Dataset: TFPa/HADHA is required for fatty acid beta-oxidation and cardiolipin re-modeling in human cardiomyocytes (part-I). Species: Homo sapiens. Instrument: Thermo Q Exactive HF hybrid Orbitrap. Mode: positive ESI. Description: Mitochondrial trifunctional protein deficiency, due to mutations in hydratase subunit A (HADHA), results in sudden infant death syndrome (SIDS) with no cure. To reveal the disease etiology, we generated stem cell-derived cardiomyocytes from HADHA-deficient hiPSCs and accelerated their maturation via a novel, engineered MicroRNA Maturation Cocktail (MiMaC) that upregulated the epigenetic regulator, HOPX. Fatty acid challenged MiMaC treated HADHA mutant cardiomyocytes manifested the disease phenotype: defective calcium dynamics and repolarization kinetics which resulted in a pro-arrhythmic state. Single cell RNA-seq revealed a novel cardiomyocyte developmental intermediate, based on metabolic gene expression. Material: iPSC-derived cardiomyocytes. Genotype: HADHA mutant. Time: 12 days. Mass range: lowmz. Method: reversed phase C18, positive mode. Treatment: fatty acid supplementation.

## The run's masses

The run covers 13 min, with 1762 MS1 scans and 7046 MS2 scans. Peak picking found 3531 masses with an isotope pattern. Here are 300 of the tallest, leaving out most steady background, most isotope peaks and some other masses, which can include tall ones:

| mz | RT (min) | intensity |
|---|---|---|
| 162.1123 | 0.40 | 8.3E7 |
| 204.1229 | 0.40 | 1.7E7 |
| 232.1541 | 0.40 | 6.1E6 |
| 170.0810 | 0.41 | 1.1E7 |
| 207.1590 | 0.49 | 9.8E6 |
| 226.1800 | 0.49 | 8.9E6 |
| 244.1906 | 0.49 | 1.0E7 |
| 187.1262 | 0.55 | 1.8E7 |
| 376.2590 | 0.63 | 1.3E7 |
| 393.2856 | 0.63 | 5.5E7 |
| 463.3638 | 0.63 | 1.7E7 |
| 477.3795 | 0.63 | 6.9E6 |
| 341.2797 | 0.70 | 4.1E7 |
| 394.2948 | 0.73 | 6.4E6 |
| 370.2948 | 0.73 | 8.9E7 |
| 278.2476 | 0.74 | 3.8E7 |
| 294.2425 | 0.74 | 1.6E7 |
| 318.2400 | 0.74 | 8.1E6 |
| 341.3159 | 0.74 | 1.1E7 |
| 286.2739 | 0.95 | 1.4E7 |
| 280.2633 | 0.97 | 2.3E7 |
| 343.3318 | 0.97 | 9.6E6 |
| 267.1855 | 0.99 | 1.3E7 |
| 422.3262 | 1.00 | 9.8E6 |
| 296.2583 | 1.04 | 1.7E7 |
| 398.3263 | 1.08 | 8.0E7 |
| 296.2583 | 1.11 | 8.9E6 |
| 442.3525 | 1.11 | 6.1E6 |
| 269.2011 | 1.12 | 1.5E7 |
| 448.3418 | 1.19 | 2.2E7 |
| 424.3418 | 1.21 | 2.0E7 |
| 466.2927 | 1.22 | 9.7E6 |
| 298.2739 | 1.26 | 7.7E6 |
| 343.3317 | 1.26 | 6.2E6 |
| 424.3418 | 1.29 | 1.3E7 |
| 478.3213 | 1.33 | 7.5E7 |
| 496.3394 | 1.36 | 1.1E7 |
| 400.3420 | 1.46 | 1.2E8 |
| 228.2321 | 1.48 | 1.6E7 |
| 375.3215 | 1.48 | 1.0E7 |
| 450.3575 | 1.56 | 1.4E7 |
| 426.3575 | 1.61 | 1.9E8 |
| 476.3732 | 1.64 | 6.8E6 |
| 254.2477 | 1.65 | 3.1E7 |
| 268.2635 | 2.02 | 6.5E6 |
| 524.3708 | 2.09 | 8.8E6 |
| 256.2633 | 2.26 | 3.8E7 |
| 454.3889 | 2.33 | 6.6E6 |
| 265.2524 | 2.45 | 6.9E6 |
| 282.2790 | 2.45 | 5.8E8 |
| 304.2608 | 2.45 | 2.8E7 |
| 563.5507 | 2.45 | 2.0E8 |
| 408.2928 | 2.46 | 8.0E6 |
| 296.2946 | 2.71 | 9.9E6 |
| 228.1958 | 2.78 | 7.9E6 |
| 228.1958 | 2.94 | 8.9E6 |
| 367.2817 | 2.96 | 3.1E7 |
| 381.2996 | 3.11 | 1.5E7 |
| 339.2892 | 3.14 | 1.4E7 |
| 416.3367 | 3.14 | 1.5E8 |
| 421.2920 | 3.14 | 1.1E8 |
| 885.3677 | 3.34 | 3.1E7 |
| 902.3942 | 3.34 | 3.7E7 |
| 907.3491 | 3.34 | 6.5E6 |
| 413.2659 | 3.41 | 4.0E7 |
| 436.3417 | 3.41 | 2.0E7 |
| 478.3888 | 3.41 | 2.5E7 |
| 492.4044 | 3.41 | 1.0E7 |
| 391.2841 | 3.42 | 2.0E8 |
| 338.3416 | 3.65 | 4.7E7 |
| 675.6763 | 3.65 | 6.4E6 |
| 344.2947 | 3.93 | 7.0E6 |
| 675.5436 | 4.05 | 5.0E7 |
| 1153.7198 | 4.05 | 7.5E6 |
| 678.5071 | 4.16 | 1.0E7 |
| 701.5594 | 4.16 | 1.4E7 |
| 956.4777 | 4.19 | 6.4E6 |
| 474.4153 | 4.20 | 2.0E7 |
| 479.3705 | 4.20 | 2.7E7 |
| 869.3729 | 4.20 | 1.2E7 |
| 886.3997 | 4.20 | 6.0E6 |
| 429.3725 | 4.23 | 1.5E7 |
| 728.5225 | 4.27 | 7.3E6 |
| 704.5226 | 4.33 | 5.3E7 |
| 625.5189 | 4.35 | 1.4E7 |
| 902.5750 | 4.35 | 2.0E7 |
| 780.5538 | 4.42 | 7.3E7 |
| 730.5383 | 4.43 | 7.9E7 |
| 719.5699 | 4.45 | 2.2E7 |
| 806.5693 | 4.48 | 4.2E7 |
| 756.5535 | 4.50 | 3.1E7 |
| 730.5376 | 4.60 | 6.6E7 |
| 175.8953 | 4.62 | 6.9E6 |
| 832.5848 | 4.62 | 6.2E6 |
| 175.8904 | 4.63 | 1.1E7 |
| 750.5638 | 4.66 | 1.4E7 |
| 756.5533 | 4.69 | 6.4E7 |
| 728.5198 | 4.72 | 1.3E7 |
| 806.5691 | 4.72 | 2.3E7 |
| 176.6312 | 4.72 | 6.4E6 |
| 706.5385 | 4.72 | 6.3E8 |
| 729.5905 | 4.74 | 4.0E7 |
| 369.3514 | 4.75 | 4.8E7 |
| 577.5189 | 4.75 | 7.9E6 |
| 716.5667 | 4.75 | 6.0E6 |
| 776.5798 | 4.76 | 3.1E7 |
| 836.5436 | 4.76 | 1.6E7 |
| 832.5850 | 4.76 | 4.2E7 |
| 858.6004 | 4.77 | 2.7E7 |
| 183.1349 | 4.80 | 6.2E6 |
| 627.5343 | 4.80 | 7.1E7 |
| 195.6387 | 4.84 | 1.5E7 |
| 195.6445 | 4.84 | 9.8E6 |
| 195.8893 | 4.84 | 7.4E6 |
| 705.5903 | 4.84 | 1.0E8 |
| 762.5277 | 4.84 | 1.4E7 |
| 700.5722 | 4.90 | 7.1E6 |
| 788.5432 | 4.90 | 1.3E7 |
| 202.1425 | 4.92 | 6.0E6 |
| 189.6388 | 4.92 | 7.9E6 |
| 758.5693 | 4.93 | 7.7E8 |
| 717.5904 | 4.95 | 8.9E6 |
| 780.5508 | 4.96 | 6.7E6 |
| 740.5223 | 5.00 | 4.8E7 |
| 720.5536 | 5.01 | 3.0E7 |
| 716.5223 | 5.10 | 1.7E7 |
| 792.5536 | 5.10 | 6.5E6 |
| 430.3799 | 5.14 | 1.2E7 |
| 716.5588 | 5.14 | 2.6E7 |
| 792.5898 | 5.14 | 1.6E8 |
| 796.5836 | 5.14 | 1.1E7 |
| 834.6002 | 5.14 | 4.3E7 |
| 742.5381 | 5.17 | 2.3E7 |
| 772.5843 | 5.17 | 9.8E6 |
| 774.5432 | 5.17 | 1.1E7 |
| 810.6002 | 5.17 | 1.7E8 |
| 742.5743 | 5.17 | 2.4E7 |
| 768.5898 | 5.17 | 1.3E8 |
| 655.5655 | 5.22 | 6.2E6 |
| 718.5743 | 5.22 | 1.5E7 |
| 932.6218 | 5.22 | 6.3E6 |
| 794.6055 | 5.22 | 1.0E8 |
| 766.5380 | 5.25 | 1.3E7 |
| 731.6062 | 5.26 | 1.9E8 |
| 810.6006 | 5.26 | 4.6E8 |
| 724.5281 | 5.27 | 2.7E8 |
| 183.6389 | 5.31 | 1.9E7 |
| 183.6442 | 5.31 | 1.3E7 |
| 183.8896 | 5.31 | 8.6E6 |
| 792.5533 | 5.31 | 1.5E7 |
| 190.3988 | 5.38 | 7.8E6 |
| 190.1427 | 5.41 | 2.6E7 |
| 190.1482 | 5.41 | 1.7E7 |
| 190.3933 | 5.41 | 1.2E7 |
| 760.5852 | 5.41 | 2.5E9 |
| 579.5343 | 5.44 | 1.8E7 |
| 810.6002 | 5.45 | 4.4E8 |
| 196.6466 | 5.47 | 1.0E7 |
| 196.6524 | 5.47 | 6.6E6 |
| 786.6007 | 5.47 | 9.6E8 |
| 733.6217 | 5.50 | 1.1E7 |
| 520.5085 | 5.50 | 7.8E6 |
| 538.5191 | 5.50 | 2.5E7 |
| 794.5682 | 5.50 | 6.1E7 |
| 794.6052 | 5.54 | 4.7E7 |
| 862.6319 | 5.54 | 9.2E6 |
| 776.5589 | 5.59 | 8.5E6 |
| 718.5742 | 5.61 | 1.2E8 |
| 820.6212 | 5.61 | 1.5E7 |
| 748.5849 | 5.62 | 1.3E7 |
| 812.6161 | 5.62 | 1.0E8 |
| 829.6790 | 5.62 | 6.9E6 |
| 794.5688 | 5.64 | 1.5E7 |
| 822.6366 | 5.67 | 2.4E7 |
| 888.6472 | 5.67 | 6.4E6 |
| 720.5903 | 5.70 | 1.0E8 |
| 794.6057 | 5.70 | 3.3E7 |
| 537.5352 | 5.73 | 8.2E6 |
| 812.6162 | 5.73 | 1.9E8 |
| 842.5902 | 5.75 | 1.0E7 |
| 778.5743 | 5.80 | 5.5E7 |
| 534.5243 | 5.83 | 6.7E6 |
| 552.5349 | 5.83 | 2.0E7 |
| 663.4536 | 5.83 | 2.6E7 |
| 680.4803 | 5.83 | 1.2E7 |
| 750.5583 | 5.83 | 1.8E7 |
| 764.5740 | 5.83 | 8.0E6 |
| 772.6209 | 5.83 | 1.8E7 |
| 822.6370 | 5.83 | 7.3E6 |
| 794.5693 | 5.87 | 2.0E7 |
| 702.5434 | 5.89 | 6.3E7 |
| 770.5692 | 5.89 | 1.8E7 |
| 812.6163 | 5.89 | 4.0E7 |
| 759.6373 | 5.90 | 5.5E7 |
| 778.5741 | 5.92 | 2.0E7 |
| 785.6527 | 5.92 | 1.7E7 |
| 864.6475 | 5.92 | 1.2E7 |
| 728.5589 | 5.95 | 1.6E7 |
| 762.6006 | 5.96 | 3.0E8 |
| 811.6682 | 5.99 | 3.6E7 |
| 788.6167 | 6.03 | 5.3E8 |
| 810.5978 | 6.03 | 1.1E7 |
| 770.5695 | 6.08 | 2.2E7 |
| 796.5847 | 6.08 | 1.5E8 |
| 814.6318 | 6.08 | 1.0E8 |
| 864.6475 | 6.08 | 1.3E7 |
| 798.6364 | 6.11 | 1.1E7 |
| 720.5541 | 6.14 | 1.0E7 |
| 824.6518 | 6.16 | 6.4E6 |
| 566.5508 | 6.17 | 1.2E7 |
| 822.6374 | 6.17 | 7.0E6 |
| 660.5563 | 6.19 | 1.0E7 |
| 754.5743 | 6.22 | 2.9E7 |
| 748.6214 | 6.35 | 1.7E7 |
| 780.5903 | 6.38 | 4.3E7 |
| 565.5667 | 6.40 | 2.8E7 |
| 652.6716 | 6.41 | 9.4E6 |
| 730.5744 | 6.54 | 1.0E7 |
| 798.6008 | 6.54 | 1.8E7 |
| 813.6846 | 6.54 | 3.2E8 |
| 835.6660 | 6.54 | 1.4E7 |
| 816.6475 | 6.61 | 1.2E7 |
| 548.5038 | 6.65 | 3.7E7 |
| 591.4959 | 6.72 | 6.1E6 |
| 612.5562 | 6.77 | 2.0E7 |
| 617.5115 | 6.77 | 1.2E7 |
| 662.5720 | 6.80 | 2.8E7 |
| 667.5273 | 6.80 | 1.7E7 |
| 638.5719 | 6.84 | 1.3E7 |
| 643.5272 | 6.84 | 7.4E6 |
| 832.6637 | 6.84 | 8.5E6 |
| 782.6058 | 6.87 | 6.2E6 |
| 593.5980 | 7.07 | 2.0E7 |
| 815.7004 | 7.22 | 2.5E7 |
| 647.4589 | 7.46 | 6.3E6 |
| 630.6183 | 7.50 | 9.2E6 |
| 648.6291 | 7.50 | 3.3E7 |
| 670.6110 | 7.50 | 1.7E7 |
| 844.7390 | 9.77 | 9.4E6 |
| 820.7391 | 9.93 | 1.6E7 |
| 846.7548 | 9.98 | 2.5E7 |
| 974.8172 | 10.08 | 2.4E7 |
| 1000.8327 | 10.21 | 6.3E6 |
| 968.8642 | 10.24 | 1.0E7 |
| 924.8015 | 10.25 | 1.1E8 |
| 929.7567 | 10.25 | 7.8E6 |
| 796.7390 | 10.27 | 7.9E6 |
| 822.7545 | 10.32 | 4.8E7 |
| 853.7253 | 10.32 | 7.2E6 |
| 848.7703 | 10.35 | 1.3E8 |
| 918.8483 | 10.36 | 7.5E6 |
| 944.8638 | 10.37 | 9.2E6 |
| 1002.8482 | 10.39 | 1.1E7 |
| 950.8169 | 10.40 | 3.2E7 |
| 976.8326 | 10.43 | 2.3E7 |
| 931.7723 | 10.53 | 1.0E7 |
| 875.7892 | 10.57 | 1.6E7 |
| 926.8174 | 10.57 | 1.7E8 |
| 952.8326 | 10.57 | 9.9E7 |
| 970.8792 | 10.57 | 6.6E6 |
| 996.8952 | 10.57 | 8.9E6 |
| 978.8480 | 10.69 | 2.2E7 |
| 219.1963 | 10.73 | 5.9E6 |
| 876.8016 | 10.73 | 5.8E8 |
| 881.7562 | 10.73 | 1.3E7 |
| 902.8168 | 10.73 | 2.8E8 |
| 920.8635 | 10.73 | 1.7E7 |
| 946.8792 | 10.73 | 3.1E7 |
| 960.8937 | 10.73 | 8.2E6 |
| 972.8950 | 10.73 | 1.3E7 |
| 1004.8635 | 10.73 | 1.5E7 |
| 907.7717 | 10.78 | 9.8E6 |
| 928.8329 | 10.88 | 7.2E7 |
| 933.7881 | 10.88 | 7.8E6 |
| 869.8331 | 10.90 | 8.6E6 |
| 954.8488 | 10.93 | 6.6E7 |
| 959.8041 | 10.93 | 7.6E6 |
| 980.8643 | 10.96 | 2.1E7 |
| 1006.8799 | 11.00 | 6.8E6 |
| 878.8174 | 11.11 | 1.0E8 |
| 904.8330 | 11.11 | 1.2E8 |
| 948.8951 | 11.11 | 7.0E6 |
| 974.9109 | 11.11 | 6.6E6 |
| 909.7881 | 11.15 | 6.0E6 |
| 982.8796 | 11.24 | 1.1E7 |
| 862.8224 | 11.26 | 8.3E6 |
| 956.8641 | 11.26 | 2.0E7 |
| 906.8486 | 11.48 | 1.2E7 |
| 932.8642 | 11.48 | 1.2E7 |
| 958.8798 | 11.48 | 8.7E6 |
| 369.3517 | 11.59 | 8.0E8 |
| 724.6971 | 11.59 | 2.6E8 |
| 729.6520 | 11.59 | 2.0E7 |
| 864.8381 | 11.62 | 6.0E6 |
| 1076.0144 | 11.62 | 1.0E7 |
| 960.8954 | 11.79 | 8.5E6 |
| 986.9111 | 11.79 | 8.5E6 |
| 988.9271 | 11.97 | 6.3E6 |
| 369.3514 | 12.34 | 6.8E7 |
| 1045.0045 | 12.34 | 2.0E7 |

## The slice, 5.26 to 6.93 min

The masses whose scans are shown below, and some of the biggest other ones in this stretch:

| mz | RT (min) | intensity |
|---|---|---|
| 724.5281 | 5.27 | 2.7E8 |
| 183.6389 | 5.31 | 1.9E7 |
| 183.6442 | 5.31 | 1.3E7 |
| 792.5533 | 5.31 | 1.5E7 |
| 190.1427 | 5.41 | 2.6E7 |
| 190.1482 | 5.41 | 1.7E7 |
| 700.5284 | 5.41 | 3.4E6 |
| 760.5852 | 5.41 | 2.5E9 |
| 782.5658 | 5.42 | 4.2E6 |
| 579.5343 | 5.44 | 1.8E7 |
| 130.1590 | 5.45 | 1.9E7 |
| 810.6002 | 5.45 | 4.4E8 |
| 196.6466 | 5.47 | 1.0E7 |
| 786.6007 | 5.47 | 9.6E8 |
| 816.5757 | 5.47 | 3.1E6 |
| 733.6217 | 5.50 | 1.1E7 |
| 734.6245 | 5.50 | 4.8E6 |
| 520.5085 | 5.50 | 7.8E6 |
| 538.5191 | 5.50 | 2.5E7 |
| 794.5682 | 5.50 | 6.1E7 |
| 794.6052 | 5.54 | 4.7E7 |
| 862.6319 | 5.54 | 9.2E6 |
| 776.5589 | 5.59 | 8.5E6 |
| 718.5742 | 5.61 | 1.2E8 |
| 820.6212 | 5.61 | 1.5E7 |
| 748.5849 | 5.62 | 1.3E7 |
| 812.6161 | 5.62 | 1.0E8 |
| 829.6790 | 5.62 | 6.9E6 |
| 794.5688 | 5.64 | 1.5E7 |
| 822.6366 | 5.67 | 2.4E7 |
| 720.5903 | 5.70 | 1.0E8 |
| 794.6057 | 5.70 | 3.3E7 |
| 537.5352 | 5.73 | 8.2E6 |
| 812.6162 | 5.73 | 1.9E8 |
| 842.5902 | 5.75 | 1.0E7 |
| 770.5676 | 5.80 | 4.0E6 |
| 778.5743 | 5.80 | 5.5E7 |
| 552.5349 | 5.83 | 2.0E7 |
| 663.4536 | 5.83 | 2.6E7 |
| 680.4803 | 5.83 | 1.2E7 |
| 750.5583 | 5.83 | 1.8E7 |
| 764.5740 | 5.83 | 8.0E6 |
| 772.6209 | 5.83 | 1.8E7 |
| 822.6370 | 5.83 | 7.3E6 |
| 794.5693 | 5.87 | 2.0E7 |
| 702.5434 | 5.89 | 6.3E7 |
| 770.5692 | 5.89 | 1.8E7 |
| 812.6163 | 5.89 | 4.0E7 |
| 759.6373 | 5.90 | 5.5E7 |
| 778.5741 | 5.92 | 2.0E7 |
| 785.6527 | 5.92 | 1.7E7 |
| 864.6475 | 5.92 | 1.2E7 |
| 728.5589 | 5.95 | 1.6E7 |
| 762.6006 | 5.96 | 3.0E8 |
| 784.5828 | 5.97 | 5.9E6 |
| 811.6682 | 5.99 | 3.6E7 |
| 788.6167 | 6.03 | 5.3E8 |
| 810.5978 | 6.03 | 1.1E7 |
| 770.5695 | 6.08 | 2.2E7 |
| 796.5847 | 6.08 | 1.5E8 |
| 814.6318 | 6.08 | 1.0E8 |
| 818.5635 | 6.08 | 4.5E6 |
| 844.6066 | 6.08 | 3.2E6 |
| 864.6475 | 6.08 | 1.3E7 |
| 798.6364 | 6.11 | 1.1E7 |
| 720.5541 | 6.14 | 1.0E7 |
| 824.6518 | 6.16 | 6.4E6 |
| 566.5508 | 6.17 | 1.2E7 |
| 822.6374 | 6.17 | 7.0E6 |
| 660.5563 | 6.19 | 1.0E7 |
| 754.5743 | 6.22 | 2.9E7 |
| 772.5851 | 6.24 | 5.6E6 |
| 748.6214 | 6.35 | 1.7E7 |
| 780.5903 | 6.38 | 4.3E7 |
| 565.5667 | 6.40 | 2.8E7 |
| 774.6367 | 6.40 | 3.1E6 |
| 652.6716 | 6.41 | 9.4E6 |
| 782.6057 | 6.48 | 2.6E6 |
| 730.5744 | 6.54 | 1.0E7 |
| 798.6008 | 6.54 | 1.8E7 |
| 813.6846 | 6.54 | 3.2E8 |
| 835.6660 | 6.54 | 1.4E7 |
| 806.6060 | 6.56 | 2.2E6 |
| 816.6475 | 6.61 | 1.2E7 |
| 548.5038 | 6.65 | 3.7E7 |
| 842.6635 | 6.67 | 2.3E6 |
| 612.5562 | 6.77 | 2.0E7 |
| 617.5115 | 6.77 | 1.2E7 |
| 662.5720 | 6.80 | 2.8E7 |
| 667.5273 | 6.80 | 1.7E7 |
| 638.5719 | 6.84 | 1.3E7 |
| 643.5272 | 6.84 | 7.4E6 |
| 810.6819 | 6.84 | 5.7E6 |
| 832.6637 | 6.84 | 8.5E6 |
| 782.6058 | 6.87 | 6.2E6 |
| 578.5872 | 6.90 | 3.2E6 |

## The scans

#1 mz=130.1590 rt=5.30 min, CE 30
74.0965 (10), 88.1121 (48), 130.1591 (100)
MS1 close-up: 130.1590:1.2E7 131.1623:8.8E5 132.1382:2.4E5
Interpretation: Ion formula C8H20N+; adduct and structure open. Estimated probability 1.00. Class: Organonitrogen compounds.
Peak formulas, by exact mass:
74.0965 C4H12N+ (C4H8 lost)
88.1121 C5H14N+ (C3H6 lost)
130.1591 precursor

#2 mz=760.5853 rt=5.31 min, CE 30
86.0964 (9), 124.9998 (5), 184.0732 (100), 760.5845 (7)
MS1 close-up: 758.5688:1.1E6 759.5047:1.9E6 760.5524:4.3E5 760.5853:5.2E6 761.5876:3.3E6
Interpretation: Ion C42H83NO8P+, likely [M+H]+ of C42H82NO8P; structure open. Estimated probability 0.94. Class: Glycerophospholipids.
Peak formulas, by exact mass:
86.0964 C5H12N+
124.9998 C2H6O4P+
184.0732 C5H15NO4P+
760.5845 precursor

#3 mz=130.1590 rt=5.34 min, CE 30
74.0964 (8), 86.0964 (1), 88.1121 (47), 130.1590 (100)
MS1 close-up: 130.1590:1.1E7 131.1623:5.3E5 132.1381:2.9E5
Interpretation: Ion formula C8H20N+; adduct and structure open. Estimated probability 1.00. Class: Organonitrogen compounds.
Peak formulas, by exact mass:
74.0964 C4H12N+ (C4H8 lost)
88.1121 C5H14N+ (C3H6 lost)
130.1590 precursor

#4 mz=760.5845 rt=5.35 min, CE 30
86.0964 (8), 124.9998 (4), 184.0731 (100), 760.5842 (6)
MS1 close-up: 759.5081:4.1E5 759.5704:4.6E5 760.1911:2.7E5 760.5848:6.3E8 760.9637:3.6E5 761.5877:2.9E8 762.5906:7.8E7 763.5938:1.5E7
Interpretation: Ion C42H83NO8P+, likely [M+H]+ of C42H82NO8P; structure open. Estimated probability 0.94. Class: Glycerophospholipids.
Peak formulas, by exact mass:
86.0964 C5H12N+
184.0731 C5H15NO4P+
760.5842 precursor

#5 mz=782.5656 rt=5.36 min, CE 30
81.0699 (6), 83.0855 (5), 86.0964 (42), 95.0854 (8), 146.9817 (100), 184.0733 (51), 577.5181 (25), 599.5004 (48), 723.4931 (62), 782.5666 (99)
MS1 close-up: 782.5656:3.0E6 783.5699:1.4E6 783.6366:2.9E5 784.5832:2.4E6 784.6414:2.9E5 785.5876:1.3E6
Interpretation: Elutes with scan 2, and together they fit one molecule, C42H82NO8P, as [M+H]+ there and [M+Na]+ here. [M+Na]+ of PC 34:1, C42H82NO8P. Estimated probability 0.94.
Peak formulas, by exact mass:
81.0699 C6H9+
83.0855 C6H11+
86.0964 C5H12N+
95.0854 C7H11+
146.9817 C2H5NaO4P+
599.5004 C37H68NaO4+
723.4931 C39H73NaO8P+ (C3H9N lost)
782.5666 precursor

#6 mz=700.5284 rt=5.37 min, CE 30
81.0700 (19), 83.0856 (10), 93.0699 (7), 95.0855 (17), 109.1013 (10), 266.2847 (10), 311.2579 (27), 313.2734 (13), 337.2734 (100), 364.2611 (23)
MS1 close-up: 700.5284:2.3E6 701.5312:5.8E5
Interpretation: Level 3: C39H74NO7P | [M+H]+ | PE O-34:3 or isomer. (ether phosphatidylethanolamine).
Peak formulas, by exact mass:
93.0699 C7H9+
95.0855 C7H11+
109.1013 C8H13+
266.2847 C18H36N+
311.2579 C19H35O3+
313.2734 C19H37O3+
337.2734 C21H37O3+
364.2611 C18H39NO4P+

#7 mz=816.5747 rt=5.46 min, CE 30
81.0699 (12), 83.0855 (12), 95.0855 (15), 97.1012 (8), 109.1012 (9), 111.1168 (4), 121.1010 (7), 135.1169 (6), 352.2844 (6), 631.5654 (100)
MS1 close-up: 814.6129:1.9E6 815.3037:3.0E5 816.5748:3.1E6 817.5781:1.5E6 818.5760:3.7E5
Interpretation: Level 3: PS 38:2 | C44H82NO10P | [M+H]+. Sum composition; the individual chains are not resolved.
Peak formulas, by exact mass:
81.0699 C6H9+
83.0855 C6H11+
95.0855 C7H11+
97.1012 C7H13+
109.1012 C8H13+
111.1168 C8H15+
121.1010 C9H13+
135.1169 C10H15+
352.2844 C21H38NO3+
631.5654 C41H75O4+

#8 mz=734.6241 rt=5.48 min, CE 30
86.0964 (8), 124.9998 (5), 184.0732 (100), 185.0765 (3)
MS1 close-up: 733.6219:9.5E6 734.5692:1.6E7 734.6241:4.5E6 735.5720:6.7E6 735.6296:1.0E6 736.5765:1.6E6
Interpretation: Probably SM 36:0;O2, C41H85N2O6P, as [M+H]+. The selected precursor is its M+1 isotope peak. Estimated probability 0.85. The spectrum may be mixed.

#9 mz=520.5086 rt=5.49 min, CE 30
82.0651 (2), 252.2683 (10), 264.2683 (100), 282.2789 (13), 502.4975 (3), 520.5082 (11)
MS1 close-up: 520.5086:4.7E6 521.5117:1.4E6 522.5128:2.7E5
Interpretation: Cer 18:1;O2/16:0, C34H67NO3, [M+H-H2O]+; ceramide by its class-specific fragments.
Peak formulas, by exact mass:
252.2683 C17H34N+
264.2683 C18H34N+
282.2789 C18H36NO+
520.5082 precursor

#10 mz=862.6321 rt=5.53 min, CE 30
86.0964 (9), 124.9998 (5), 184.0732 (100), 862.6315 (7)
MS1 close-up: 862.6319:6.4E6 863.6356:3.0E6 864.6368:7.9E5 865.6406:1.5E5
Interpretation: Ion C50H89NO8P+, likely [M+H]+ of C50H88NO8P; structure open. Estimated probability 0.93. Class: Glycerophospholipids.
Peak formulas, by exact mass:
86.0964 C5H12N+
124.9998 C2H6O4P+
184.0732 C5H15NO4P+
862.6315 precursor

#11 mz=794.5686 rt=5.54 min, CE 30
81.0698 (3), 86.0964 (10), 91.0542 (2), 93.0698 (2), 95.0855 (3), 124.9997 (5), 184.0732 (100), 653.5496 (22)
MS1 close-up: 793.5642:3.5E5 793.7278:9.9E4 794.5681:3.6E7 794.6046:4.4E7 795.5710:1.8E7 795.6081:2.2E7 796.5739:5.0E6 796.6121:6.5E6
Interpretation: Ion formula C45H81NO8P+; adduct and structure open. Estimated probability 0.99. Class: Glycerophospholipids.
Peak formulas, by exact mass:
86.0964 C5H12N+
124.9997 C2H6O4P+
184.0732 C5H15NO4P+
653.5496 C43H73O4+

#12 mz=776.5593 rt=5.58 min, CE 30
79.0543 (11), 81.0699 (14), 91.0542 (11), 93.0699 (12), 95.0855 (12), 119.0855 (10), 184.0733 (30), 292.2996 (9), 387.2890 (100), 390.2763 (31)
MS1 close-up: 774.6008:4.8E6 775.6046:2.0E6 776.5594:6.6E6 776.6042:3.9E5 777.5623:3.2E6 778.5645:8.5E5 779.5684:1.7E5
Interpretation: Ion formula C45H79NO7P+; adduct and structure open. Estimated probability 1.00. Class: Glycerophospholipids.
Peak formulas, by exact mass:
79.0543 C6H7+
81.0699 C6H9+
91.0542 C7H7+
93.0699 C7H9+
95.0855 C7H11+
119.0855 C9H11+
184.0733 C5H15NO4P+
292.2996 C20H38N+
387.2890 C25H39O3+
390.2763 C20H41NO4P+

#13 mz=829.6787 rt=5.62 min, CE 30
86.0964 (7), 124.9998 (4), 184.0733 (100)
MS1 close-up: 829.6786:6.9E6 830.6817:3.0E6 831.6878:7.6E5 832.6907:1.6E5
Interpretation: Ion formula probably C47H94N2O7P+. Estimated probability 0.64.
Peak formulas, by exact mass:
86.0964 C5H12N+
124.9998 C2H6O4P+
184.0733 C5H15NO4P+

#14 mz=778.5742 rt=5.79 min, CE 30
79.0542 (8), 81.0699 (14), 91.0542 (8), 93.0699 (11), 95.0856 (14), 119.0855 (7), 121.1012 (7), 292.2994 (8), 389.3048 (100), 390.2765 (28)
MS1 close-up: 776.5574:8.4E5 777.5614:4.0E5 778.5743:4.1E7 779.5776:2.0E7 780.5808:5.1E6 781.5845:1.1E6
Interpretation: Ion C45H81NO7P+, likely [M+H]+ of C45H80NO7P; structure open. Estimated probability 0.99. Class: Glycerophospholipids.
Peak formulas, by exact mass:
79.0542 C6H7+
81.0699 C6H9+
91.0542 C7H7+
93.0699 C7H9+
95.0856 C7H11+
119.0855 C9H11+
121.1012 C9H13+
292.2994 C20H38N+
389.3048 C25H41O3+
390.2765 C20H41NO4P+

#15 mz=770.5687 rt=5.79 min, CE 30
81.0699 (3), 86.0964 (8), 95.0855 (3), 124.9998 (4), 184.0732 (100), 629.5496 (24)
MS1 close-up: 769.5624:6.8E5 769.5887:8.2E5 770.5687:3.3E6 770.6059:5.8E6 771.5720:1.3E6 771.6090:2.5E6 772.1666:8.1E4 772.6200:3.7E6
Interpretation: Ion formula C43H81NO8P+; adduct and structure open. Estimated probability 0.99. Class: Glycerophospholipids.
Peak formulas, by exact mass:
86.0964 C5H12N+
124.9998 C2H6O4P+
184.0732 C5H15NO4P+
629.5496 C41H73O4+

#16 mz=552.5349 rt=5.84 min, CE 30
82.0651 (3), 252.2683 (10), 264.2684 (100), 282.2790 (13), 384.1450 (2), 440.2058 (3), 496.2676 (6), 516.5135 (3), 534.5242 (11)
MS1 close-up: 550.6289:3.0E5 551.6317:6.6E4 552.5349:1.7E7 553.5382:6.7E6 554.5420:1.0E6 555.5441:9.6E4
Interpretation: ceramide; Cer 18:1;O2/17:0; C35H69NO3; [M+H]+.
Peak formulas, by exact mass:
252.2683 C17H34N+
264.2684 C18H34N+
282.2790 C18H36NO+
534.5242 C35H68NO2+ (H2O lost)

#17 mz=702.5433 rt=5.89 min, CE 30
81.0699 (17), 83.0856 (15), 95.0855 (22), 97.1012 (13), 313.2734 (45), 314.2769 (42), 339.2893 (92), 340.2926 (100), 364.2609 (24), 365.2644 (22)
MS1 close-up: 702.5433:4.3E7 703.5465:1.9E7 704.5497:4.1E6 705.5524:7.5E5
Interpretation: Ion formula C39H77NO7P+; adduct and structure open. Estimated probability 0.96. Class: Glycerophospholipids.
Peak formulas, by exact mass:
81.0699 C6H9+
83.0856 C6H11+
95.0855 C7H11+
97.1012 C7H13+
313.2734 C19H37O3+
339.2893 C21H39O3+
364.2609 C18H39NO4P+

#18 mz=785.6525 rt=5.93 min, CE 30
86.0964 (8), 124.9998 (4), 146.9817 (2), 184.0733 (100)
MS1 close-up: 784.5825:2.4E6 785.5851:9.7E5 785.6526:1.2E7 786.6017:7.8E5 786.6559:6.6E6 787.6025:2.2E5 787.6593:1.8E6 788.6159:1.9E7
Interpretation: [M+H]+ of SM 40:2;O2, C45H89N2O6P. Estimated probability 0.97.
Peak formulas, by exact mass:
86.0964 C5H12N+
124.9998 C2H6O4P+
184.0733 C5H15NO4P+

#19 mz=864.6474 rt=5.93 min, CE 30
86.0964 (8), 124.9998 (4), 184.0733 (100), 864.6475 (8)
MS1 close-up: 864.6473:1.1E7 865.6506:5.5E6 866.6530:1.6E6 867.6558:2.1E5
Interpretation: Ion C50H91NO8P+, likely [M+H]+ of C50H90NO8P; structure open. Estimated probability 1.00. Class: Glycerophospholipids.
Peak formulas, by exact mass:
86.0964 C5H12N+
124.9998 C2H6O4P+
184.0733 C5H15NO4P+
864.6475 precursor

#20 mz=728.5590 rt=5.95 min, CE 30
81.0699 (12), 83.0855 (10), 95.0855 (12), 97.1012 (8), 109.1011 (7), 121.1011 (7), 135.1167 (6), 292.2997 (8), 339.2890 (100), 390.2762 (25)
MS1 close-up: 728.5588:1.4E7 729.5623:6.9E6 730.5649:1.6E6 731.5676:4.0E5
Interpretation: Ion formula C41H79NO7P+; adduct and structure open. Estimated probability 1.00. Class: Glycerophospholipids.
Peak formulas, by exact mass:
81.0699 C6H9+
83.0855 C6H11+
95.0855 C7H11+
97.1012 C7H13+
109.1011 C8H13+
121.1011 C9H13+
135.1167 C10H15+
292.2997 C20H38N+
339.2890 C21H39O3+
390.2762 C20H41NO4P+

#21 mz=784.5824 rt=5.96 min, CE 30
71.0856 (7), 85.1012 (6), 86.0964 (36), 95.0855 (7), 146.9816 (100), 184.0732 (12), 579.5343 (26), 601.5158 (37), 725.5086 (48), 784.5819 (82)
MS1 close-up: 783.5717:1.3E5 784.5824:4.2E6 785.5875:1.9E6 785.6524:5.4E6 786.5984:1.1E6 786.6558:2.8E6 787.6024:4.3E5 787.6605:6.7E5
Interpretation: Tentative: PC 34:0 (C42H84NO8P, [M+Na]+). Compound class: phosphatidylcholine.
Peak formulas, by exact mass:
71.0856 C5H11+
85.1012 C6H13+
86.0964 C5H12N+
95.0855 C7H11+
146.9816 C2H5NaO4P+
579.5343 C37H71O4+
601.5158 C37H70NaO4+
784.5819 precursor

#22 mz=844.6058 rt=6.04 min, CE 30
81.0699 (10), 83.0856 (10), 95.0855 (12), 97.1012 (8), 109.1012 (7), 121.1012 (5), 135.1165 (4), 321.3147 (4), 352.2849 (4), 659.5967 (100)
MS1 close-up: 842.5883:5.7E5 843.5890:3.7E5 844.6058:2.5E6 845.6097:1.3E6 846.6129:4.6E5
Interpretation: Lipid: PS 40:2 (C46H86NO10P, [M+H]+).
Peak formulas, by exact mass:
81.0699 C6H9+
83.0856 C6H11+
95.0855 C7H11+
97.1012 C7H13+
109.1012 C8H13+
121.1012 C9H13+
135.1165 C10H15+
321.3147 C22H41O+
659.5967 C43H79O4+

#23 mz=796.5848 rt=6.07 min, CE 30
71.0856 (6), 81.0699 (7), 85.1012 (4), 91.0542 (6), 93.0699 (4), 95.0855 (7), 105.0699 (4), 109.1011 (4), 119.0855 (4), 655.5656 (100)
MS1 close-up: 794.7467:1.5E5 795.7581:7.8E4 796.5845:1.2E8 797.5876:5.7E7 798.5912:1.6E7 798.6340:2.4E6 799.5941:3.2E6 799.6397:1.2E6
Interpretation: Lipid: PE 40:4 (C45H82NO8P, [M+H]+).
Peak formulas, by exact mass:
71.0856 C5H11+
81.0699 C6H9+
85.1012 C6H13+
91.0542 C7H7+
95.0855 C7H11+
109.1011 C8H13+
119.0855 C9H11+
655.5656 C43H75O4+

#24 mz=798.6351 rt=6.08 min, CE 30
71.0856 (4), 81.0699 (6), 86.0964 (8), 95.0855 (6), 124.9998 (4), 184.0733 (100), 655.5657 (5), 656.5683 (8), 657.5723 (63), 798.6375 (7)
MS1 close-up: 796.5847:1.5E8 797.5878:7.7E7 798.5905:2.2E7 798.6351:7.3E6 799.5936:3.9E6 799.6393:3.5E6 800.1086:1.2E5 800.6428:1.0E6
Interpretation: Ion formula probably C46H89NO7P+. Estimated probability 0.70. The spectrum may be mixed.
Peak formulas, by exact mass:
71.0856 C5H11+
81.0699 C6H9+
86.0964 C5H12N+
95.0855 C7H11+
124.9998 C2H6O4P+
184.0733 C5H15NO4P+
655.5657 C43H75O4+
798.6375 precursor

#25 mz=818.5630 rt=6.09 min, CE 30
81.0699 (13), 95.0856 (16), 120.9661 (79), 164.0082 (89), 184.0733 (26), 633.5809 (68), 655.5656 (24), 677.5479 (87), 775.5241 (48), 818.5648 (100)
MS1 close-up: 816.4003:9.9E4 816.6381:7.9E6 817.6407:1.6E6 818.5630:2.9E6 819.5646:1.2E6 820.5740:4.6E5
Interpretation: Comes out with scan 23, and the two masses fit one molecule, C45H82NO8P, as [M+H]+ there and [M+Na]+ here. From this scan alone: Low-mass fragments fit 95.0856 C7H11+, 81.0699 C6H9+. No formula scored well. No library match.

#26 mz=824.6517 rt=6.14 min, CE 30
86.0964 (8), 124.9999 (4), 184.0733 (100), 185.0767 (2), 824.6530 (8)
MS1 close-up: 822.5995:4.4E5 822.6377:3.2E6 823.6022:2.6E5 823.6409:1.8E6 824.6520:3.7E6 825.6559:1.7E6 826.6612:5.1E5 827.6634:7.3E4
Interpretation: [M+H]+ of PC O-40:4, C48H90NO7P. Estimated probability 0.93.
Peak formulas, by exact mass:
86.0964 C5H12N+
124.9999 C2H6O4P+
184.0733 C5H15NO4P+
824.6530 precursor

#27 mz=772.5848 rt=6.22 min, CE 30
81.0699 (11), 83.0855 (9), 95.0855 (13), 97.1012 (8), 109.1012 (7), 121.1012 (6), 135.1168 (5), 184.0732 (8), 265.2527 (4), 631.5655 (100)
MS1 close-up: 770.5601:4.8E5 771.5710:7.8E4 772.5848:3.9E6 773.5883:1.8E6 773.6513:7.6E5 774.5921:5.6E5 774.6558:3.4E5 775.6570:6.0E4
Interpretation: Ion formula C43H83NO8P+; adduct and structure open. Estimated probability 1.00. Class: Glycerophospholipids.
Peak formulas, by exact mass:
81.0699 C6H9+
83.0855 C6H11+
95.0855 C7H11+
97.1012 C7H13+
109.1012 C8H13+
121.1012 C9H13+
135.1168 C10H15+
184.0732 C5H15NO4P+
631.5655 C41H75O4+

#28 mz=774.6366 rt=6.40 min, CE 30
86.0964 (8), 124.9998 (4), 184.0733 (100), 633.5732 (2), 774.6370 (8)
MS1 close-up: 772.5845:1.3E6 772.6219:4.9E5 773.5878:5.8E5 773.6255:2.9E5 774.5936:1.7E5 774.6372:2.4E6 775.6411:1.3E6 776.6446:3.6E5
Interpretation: [M+H]+ of PC O-36:1, C44H88NO7P (rule-based lipid annotation).
Peak formulas, by exact mass:
86.0964 C5H12N+
124.9998 C2H6O4P+
184.0733 C5H15NO4P+
774.6370 precursor

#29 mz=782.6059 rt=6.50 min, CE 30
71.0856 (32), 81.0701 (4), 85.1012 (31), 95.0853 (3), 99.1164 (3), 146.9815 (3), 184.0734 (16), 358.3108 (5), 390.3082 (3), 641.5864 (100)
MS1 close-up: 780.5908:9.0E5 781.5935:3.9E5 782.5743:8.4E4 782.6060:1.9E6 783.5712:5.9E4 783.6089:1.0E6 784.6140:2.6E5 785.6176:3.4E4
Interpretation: Ion formula C45H85NO7P+; adduct and structure open. Estimated probability 0.96. Class: Glycerophospholipids.
Peak formulas, by exact mass:
71.0856 C5H11+
81.0701 C6H9+
85.1012 C6H13+
184.0734 C5H15NO4P+
358.3108 C24H40NO+
641.5864 C43H77O3+

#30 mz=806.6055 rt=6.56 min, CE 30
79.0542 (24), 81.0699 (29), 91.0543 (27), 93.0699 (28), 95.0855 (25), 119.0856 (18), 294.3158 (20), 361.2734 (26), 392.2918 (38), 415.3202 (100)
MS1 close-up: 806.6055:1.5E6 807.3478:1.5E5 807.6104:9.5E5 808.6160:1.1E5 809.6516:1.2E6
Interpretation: Ion C47H85NO7P+, likely [M+H]+ of C47H84NO7P; structure open. Estimated probability 0.94. Class: Glycerophospholipids.
Peak formulas, by exact mass:
79.0542 C6H7+
81.0699 C6H9+
91.0543 C7H7+
93.0699 C7H9+
95.0855 C7H11+
119.0856 C9H11+
294.3158 C20H40N+
361.2734 C23H37O3+
392.2918 C20H43NO4P+
415.3202 C27H43O3+

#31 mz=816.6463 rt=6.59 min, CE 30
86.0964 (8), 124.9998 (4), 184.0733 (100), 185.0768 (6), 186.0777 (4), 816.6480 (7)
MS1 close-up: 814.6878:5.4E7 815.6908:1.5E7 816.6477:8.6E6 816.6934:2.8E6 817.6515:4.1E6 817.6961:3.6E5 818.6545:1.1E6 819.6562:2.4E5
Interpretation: Fragments are those of a phosphatidylcholine. Mass fits PC 38:1, C46H90NO8P, as [M+H]+.
Peak formulas, by exact mass:
86.0964 C5H12N+
124.9998 C2H6O4P+
184.0733 C5H15NO4P+
816.6480 precursor

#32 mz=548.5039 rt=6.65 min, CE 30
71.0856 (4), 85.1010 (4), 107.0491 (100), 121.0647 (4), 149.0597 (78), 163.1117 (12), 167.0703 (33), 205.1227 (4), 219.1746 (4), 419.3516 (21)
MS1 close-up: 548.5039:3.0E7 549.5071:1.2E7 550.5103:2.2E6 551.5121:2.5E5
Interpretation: Ion formula C35H66NO3+; adduct and structure open. Estimated probability 0.99. Class: Fatty Acyls.
Peak formulas, by exact mass:
71.0856 C5H11+
107.0491 C7H7O+
149.0597 C9H9O2+
163.1117 C11H15O+
167.0703 C9H11O3+
419.3516 C27H47O3+

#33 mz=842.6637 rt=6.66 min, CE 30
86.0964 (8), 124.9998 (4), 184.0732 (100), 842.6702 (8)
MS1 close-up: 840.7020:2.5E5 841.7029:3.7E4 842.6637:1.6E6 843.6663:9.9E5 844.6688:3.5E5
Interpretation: Ion C48H93NO8P+, likely [M+H]+ of C48H92NO8P; structure open. Estimated probability 1.00. Class: Glycerophospholipids.
Peak formulas, by exact mass:
86.0964 C5H12N+
124.9998 C2H6O4P+
184.0732 C5H15NO4P+
842.6702 precursor

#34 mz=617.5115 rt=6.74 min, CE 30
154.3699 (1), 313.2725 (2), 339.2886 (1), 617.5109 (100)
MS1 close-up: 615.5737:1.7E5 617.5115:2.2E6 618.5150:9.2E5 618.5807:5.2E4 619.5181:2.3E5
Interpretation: Ion formula probably C37H70NaO5+.

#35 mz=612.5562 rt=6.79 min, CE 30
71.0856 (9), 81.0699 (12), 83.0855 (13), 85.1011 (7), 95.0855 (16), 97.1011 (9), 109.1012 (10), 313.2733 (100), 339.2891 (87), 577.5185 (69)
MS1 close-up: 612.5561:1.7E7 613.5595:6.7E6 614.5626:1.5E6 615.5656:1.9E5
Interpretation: DG 16:0_18:1, C37H70O5, [M+NH4]+; diacylglycerol by its class-specific fragments.
Peak formulas, by exact mass:
71.0856 C5H11+
81.0699 C6H9+
83.0855 C6H11+
85.1011 C6H13+
95.0855 C7H11+
97.1011 C7H13+
109.1012 C8H13+
313.2733 C19H37O3+
339.2891 C21H39O3+
577.5185 C37H69O4+ (H2O + NH3 lost)

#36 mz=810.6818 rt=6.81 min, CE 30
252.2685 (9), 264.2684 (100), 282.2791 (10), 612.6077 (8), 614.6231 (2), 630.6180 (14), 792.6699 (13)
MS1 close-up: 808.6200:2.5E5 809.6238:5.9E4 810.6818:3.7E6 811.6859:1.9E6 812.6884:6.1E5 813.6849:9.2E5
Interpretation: HexCer 18:1;O2/24:1, C48H91NO8, [M+H]+; hexosylceramide by its class-specific fragments.
Peak formulas, by exact mass:
252.2685 C17H34N+
264.2684 C18H34N+
282.2791 C18H36NO+
612.6077 C42H78NO+
630.6180 C42H80NO2+
792.6699 C48H90NO7+ (H2O lost)

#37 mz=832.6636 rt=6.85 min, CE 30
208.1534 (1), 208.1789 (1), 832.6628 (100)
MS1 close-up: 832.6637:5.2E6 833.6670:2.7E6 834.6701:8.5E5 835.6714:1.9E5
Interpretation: Comes out with scan 36, and together they fit one molecule, C48H91NO8, as [M+H]+ there and [M+Na]+ here. [M+Na]+ of HexCer 42:2;O2, C48H91NO8. Another ion of the same compound would help confirm this. Estimated probability 0.93.
Peak formulas, by exact mass:
208.1534 C9H22NO4+
832.6628 precursor

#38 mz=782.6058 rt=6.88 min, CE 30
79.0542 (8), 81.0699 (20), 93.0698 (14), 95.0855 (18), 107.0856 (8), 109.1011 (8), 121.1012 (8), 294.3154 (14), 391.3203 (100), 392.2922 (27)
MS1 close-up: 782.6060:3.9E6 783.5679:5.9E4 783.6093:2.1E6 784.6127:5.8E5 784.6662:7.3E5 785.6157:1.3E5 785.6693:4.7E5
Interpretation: Ion formula C45H85NO7P+; adduct and structure open. Estimated probability 1.00. Class: Glycerophospholipids.
Peak formulas, by exact mass:
79.0542 C6H7+
81.0699 C6H9+
93.0698 C7H9+
95.0855 C7H11+
107.0856 C8H11+
109.1011 C8H13+
121.1012 C9H13+
294.3154 C20H40N+
391.3203 C25H43O3+
392.2922 C20H43NO4P+

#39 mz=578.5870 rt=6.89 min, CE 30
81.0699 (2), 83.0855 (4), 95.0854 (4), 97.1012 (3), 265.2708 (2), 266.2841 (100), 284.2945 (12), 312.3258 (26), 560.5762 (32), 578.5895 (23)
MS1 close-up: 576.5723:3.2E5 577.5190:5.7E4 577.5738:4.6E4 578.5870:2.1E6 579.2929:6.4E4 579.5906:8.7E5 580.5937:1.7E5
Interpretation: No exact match. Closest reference: Cer 38:0;O2 ([M+H]+ 596.5976), shifted by -18.0106 (-H2O). That gives C38H76NO2+. Reads as water lost: an anhydro form, or an in-source dehydration ion of the same compound. Treat the relationship as a lead only.
Peak formulas, by exact mass:
95.0854 C7H11+
97.1012 C7H13+
266.2841 C18H36N+
284.2945 C18H38NO+
312.3258 C20H42NO+
560.5762 C38H74NO+ (H2O lost)
578.5895 precursor

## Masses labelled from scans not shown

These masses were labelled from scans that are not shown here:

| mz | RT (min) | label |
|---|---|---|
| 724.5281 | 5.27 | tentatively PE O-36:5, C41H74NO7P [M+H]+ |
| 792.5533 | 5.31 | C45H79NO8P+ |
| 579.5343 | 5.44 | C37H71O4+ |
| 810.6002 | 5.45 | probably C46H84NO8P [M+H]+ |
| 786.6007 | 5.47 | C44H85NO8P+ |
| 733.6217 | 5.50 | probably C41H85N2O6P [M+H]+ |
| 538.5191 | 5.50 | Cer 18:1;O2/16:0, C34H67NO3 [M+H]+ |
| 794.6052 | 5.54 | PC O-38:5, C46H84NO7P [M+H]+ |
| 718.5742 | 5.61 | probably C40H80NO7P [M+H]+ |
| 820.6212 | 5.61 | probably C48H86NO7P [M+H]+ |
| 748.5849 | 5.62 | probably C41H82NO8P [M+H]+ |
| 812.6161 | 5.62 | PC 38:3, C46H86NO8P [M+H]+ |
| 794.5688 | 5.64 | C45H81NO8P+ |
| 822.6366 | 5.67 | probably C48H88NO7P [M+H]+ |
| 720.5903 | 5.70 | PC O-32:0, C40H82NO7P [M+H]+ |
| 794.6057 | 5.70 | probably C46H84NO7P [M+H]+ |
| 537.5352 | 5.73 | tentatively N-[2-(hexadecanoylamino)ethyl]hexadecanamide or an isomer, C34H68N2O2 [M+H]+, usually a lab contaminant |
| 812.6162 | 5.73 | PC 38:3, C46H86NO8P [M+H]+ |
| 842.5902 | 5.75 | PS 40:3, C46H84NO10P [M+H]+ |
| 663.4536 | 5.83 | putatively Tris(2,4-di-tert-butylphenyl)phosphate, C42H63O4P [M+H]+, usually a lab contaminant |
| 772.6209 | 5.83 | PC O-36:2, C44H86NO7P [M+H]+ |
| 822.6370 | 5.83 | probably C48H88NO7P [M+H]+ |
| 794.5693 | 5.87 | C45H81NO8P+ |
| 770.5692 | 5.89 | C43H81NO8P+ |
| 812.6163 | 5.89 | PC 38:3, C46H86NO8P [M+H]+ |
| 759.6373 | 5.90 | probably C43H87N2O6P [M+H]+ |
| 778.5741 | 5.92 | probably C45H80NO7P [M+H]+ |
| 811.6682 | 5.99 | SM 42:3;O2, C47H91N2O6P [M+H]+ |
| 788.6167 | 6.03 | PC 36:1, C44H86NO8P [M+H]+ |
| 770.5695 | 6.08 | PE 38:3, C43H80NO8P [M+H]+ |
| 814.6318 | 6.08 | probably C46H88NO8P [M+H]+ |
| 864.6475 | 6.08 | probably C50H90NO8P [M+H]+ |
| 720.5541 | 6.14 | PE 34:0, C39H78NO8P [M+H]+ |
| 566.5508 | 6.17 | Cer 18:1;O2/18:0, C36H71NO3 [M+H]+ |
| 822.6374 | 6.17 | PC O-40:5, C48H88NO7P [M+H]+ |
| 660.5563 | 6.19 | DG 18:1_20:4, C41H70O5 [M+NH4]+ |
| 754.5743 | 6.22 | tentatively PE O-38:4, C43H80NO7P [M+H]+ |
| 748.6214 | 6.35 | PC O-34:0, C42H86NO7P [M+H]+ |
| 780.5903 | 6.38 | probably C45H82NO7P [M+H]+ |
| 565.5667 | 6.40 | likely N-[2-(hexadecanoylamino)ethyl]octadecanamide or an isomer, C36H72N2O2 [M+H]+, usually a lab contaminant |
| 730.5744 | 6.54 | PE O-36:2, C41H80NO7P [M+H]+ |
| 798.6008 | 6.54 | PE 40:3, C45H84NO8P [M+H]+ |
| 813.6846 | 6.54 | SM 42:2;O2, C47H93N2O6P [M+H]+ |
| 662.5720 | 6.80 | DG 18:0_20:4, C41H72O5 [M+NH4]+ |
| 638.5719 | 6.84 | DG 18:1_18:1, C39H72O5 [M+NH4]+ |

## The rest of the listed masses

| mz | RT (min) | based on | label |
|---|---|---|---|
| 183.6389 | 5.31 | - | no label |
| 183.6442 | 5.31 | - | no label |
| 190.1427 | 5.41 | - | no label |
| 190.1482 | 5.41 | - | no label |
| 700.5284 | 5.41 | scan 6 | tentatively PE O-34:3 or an isomer, C39H74NO7P [M+H]+ |
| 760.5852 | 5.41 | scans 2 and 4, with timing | probably [M+H]+ of the molecule that gives 782.5658 (PC 34:1) |
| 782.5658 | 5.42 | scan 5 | PC 34:1, C42H82NO8P [M+Na]+ |
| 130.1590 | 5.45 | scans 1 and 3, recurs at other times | C8H20N+ (perhaps background, or a peak's tail) |
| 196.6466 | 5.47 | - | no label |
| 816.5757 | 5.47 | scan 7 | PS 38:2, C44H82NO10P [M+H]+ |
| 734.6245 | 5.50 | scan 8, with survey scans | probably an isotope peak of 733.6217 |
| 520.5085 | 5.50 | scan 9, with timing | probably [M+H-H2O]+ of the molecule that gives 538.5191 (Cer 18:1;O2/16:0) |
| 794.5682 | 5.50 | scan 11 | C45H81NO8P+ |
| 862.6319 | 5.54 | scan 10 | probably C50H88NO8P [M+H]+ |
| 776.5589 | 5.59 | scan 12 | C45H79NO7P+ |
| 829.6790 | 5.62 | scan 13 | tentatively C47H94N2O7P+ |
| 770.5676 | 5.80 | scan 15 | C43H81NO8P+ |
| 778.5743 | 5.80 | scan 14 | probably C45H80NO7P [M+H]+ |
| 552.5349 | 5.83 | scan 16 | Cer 18:1;O2/17:0, C35H69NO3 [M+H]+ |
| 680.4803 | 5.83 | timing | probably [M+NH4]+ of the molecule that gives 663.4536 (putatively Tris(2,4-di-tert-butylphenyl)phosphate), usually a lab contaminant |
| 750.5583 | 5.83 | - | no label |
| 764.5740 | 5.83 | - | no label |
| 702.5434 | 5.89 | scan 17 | C39H77NO7P+ |
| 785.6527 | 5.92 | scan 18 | SM 40:2;O2, C45H89N2O6P [M+H]+ |
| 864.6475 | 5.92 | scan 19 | probably C50H90NO8P [M+H]+ |
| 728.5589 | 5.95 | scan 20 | C41H79NO7P+ |
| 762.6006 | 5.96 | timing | probably [M+H]+ of the molecule that gives 784.5828 (tentatively PC 34:0 or an isomer) |
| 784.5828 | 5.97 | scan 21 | tentatively PC 34:0 or an isomer, C42H84NO8P [M+Na]+ |
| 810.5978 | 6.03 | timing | probably [M+Na]+ of the molecule that gives 788.6167 (PC 36:1) |
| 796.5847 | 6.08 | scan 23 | PE 40:4, C45H82NO8P [M+H]+ |
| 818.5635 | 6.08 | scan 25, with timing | probably [M+Na]+ of the molecule that gives 796.5847 (PE 40:4) |
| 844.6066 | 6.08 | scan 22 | PS 40:2, C46H86NO10P [M+H]+ |
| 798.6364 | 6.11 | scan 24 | tentatively C46H89NO7P+ (the spectrum may be mixed) |
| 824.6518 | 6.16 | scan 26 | PC O-40:4, C48H90NO7P [M+H]+ |
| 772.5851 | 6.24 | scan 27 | C43H83NO8P+ |
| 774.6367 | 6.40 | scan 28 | PC O-36:1, C44H88NO7P [M+H]+ |
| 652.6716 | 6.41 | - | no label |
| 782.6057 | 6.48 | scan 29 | C45H85NO7P+ |
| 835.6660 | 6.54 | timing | probably [M+Na]+ of the molecule that gives 813.6846 (SM 42:2;O2) |
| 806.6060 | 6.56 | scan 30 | probably C47H84NO7P [M+H]+ |
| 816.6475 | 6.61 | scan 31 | PC 38:1, C46H90NO8P [M+H]+ |
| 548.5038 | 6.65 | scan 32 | C35H66NO3+ |
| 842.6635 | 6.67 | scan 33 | probably C48H92NO8P [M+H]+ |
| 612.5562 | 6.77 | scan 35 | DG 16:0_18:1, C37H70O5 [M+NH4]+ |
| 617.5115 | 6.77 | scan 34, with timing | probably [M+Na]+ of the molecule that gives 612.5562 (DG 16:0_18:1) |
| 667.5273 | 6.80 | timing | probably [M+Na]+ of the molecule that gives 662.5720 (DG 18:0_20:4) |
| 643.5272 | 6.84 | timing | probably [M+Na]+ of the molecule that gives 638.5719 (DG 18:1_18:1) |
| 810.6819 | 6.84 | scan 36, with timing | probably [M+H]+ of the molecule that gives 832.6637 (likely HexCer 42:2;O2) |
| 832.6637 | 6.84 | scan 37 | likely HexCer 42:2;O2, C48H91NO8 [M+Na]+ |
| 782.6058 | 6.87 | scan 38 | C45H85NO7P+ |
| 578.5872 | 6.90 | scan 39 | C38H76NO2+ |

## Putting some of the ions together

- At 5.42 min, 2 masses probably come from one molecule, PC 34:1 (C42H82NO8P): 782.5658 [M+Na]+ and 760.5852 [M+H]+.
- At 5.50 min, 2 masses probably come from one molecule, Cer 18:1;O2/16:0 (C34H67NO3): 538.5191 [M+H]+ and 520.5085 [M+H-H2O]+.
- At 5.83 min, 2 masses probably come from one molecule, putatively Tris(2,4-di-tert-butylphenyl)phosphate (C42H63O4P), usually a lab contaminant: 663.4536 [M+H]+ and 680.4803 [M+NH4]+.
- At 5.97 min, 2 masses probably come from one molecule, tentatively PC 34:0 or an isomer (C42H84NO8P): 784.5828 [M+Na]+ and 762.6006 [M+H]+.
- At 6.03 min, 2 masses probably come from one molecule, PC 36:1 (C44H86NO8P): 788.6167 [M+H]+ and 810.5978 [M+Na]+.
- At 6.08 min, 2 masses probably come from one molecule, PE 40:4 (C45H82NO8P): 796.5847 [M+H]+ and 818.5635 [M+Na]+.
- At 6.54 min, 2 masses probably come from one molecule, SM 42:2;O2 (C47H93N2O6P): 813.6846 [M+H]+ and 835.6660 [M+Na]+.
- At 6.77 min, 2 masses probably come from one molecule, DG 16:0_18:1 (C37H70O5): 612.5562 [M+NH4]+ and 617.5115 [M+Na]+.
- At 6.80 min, 2 masses probably come from one molecule, DG 18:0_20:4 (C41H72O5): 662.5720 [M+NH4]+ and 667.5273 [M+Na]+.
- At 6.84 min, 2 masses probably come from one molecule, likely HexCer 42:2;O2 (C48H91NO8): 832.6637 [M+Na]+ and 810.6819 [M+H]+.
- At 6.84 min, 2 masses probably come from one molecule, DG 18:1_18:1 (C39H72O5): 638.5719 [M+NH4]+ and 643.5272 [M+Na]+.